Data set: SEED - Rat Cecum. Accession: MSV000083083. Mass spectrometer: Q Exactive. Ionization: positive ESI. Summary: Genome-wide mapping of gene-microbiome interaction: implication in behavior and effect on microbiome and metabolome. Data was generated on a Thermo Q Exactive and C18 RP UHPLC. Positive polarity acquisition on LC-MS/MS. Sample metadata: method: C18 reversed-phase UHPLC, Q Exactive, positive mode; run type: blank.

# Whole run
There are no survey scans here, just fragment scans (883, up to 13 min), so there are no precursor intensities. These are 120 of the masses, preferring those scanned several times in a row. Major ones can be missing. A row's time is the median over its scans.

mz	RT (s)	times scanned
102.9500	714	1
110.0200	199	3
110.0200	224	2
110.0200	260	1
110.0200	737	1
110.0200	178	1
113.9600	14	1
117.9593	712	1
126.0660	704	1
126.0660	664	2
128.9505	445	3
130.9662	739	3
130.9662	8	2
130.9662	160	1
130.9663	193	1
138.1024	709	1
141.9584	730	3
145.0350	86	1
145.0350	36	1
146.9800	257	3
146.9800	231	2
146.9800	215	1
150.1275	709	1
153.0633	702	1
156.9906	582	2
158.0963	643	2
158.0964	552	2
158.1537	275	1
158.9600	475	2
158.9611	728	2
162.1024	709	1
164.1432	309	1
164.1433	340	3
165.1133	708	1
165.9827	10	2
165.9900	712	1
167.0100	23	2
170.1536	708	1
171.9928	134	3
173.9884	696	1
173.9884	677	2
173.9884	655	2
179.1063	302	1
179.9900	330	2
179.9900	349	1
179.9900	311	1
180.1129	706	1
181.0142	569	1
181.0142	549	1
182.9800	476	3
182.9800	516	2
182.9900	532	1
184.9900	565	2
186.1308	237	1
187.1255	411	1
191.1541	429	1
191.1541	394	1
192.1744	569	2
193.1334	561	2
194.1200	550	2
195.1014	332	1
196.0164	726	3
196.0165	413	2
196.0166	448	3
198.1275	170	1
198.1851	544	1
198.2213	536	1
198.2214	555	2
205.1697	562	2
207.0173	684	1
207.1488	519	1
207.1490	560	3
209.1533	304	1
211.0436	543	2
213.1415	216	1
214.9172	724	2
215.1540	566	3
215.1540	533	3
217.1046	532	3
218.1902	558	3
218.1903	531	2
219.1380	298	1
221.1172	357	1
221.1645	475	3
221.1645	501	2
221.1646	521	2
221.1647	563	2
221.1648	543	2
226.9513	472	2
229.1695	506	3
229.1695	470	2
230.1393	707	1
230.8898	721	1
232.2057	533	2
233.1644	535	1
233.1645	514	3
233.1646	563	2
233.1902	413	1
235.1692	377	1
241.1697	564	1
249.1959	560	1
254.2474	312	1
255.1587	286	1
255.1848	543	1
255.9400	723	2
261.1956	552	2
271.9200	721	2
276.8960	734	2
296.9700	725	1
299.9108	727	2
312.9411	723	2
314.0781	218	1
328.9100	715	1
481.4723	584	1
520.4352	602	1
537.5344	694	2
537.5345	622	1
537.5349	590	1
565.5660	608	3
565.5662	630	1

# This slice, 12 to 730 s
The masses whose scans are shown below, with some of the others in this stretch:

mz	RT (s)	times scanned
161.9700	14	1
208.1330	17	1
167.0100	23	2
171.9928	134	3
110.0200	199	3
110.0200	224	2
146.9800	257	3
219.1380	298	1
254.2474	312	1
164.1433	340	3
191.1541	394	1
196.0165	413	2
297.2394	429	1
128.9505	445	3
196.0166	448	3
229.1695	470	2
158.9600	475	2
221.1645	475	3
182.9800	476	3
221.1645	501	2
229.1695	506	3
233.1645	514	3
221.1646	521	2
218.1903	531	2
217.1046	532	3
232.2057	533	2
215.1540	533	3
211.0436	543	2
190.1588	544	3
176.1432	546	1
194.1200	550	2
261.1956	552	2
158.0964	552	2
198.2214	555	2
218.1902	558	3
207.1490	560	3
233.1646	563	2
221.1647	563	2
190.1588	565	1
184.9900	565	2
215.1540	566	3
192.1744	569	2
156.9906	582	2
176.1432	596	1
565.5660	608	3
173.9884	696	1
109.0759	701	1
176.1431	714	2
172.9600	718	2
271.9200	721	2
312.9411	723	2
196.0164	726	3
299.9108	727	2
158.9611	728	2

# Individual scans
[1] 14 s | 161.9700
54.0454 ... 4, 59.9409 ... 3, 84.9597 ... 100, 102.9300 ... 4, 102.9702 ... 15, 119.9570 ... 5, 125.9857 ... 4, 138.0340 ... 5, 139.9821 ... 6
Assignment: Likely inorganic or metal-containing ion.

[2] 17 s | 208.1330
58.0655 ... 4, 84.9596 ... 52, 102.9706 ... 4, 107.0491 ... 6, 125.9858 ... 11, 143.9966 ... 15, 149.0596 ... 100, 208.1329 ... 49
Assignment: The ion is C12H18NO2+.
Fragment ions:
- 58.0655: C3H8N+
- 107.0491: C7H7O+
- 149.0596: C9H9O2+
- 208.1329: precursor
Possible structures for C12H17NO2 [M]+ (probability):
- Phenylalanine betaine, C[N+](C)(C)C(Cc1ccccc1)C(=O)[O-]: 0.12
- something else: 0.88

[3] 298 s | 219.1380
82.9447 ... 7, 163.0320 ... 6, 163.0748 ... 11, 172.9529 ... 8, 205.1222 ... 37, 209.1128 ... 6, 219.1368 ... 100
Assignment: The ion is C14H19O2+.
Fragment ions:
- 163.0748: C10H11O2+
- 205.1222: C13H17O2+
- 219.1368: precursor

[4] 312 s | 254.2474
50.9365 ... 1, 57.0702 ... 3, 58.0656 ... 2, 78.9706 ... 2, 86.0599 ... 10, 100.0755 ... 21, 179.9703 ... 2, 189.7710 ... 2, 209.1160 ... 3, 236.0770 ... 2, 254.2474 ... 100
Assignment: The ion is C16H32NO+.
Fragment ions:
- 57.0702: C4H9+
- 58.0656: C3H8N+
- 86.0599: C4H8NO+
- 100.0755: C5H10NO+
- 254.2474: precursor

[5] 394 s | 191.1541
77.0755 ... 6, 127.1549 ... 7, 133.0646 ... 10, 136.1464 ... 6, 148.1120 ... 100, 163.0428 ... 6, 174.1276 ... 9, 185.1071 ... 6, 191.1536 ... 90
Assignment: Ion C12H19N2+, likely [M+H]+ of C12H18N2; structure open. A better scan would help confirm this.
Fragment ions:
- 148.1120: C10H14N+
- 174.1276: C12H16N+
- 191.1536: precursor

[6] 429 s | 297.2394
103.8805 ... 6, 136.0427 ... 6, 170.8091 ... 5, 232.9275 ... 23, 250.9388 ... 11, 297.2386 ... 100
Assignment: Likely inorganic or metal-containing ion. A better scan would help confirm this.

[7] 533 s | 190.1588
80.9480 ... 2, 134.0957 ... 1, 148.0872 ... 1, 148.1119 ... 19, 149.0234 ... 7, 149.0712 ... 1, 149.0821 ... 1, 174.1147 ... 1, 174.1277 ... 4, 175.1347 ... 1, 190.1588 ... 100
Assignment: The ion is C13H20N+.
Fragment ions:
- 134.0957: C9H12N+
- 148.1119: C10H14N+
- 174.1277: C12H16N+
- 190.1588: precursor

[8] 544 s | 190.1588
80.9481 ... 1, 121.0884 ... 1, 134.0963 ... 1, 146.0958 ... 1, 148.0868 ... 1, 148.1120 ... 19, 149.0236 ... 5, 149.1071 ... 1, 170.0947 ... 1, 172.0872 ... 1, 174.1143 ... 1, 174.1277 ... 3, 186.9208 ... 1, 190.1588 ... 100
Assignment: The ion is C13H20N+.
Fragment ions:
- 134.0963: C9H12N+
- 146.0958: C10H12N+
- 148.1120: C10H14N+
- 174.1277: C12H16N+
- 190.1588: precursor

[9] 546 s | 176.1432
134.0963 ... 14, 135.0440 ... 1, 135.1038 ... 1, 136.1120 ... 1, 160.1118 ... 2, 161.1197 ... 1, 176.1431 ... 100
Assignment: The ion is C12H18N+.
Fragment ions:
- 134.0963: C9H12N+
- 136.1120: C9H14N+
- 160.1118: C11H14N+
- 176.1431: precursor

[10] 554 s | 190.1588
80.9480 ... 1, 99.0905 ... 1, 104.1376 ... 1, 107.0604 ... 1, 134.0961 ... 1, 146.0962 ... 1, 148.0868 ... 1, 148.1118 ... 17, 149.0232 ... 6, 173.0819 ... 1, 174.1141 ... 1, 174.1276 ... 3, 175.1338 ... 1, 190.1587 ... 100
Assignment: The ion is C13H20N+.
Fragment ions:
- 134.0961: C9H12N+
- 146.0962: C10H12N+
- 148.1118: C10H14N+
- 174.1276: C12H16N+
- 190.1587: precursor

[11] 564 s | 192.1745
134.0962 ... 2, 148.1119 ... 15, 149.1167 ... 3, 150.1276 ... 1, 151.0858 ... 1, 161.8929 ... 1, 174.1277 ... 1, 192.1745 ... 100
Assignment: The ion is C13H22N+.
Fragment ions:
- 134.0962: C9H12N+
- 148.1119: C10H14N+
- 150.1276: C10H16N+
- 192.1745: precursor

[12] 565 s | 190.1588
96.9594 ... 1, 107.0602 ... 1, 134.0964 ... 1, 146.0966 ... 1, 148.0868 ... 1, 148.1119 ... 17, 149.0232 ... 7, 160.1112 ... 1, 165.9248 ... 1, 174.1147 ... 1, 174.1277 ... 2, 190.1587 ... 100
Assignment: The ion is C13H20N+.
Fragment ions:
- 134.0964: C9H12N+
- 146.0966: C10H12N+
- 148.1119: C10H14N+
- 160.1112: C11H14N+
- 174.1277: C12H16N+
- 190.1587: precursor

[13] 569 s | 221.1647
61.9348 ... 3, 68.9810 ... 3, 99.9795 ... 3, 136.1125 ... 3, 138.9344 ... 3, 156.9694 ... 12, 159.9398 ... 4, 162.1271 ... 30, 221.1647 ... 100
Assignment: The ion is C13H21N2O+.
Fragment ions:
- 136.1125: C9H14N+
- 162.1271: C11H16N+
- 221.1647: precursor

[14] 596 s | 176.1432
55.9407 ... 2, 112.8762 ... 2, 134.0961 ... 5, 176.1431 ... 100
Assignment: The ion is C12H18N+.
Fragment ions:
- 134.0961: C9H12N+
- 176.1431: precursor

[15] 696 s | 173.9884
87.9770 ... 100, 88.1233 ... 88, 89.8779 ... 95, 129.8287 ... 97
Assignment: Likely inorganic or metal-containing ion.

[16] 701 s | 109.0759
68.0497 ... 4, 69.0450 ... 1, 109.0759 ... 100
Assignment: The ion is C6H9N2+.
Fragment ions:
- 68.0497: C4H6N+
- 69.0450: C3H5N2+
- 109.0759: precursor

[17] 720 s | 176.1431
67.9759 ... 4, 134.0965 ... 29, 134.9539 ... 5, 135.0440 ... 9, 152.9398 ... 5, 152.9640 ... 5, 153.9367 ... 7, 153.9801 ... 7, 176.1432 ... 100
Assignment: The ion is C12H18N+. A better scan would help confirm this.

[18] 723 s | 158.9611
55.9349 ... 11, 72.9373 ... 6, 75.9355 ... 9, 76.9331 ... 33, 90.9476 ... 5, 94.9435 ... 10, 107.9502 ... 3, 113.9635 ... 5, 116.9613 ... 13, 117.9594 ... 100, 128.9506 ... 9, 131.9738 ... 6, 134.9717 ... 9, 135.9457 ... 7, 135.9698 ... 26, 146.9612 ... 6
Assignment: Likely inorganic or metal-containing ion.

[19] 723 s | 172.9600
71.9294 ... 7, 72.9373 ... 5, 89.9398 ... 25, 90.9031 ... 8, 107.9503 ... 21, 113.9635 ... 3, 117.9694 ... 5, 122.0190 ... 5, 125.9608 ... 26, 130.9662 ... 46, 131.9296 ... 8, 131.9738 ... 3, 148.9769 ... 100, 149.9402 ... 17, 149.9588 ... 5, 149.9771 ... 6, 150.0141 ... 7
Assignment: Likely inorganic or metal-containing ion.

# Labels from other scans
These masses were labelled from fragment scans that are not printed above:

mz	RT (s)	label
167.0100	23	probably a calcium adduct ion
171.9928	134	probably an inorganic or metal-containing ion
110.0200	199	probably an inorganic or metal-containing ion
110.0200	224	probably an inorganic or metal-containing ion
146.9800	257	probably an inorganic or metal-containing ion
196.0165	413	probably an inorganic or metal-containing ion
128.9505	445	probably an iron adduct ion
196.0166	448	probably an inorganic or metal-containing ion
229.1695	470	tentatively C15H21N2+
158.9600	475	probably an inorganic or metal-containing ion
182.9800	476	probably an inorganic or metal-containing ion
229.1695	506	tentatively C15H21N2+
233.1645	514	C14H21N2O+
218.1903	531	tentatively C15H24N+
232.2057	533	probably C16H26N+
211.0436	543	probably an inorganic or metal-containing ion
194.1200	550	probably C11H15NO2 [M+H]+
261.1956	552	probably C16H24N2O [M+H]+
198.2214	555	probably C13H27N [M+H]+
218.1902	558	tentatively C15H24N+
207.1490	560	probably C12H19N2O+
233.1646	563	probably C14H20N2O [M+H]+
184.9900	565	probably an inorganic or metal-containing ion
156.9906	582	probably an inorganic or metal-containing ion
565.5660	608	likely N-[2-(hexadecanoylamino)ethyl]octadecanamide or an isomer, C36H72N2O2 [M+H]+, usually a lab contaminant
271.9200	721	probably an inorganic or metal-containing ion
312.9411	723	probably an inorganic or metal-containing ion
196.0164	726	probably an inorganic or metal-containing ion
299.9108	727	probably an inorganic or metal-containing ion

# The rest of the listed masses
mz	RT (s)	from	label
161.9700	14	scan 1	probably an inorganic or metal-containing ion
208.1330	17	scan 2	C12H18NO2+
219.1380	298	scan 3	C14H19O2+
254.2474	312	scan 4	C16H32NO+
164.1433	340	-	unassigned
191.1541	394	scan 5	probably C12H18N2 [M+H]+
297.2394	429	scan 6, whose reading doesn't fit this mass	unassigned
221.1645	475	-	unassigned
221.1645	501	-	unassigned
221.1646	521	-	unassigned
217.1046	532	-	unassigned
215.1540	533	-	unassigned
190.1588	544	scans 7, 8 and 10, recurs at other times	C13H20N+ (perhaps background, or a peak's tail)
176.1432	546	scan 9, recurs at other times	C12H18N+ (perhaps background, or a peak's tail)
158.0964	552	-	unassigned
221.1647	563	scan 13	C13H21N2O+
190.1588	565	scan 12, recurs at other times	C13H20N+ (perhaps background, or a peak's tail)
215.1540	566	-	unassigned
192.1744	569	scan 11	C13H22N+
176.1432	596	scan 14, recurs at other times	C12H18N+ (perhaps background, or a peak's tail)
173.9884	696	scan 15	probably an inorganic or metal-containing ion
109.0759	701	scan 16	C6H9N2+
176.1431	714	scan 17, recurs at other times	probably C12H18N+ (perhaps background, or a peak's tail)
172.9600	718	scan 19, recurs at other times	probably an inorganic or metal-containing ion (perhaps background, or a peak's tail)
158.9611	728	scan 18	probably an inorganic or metal-containing ion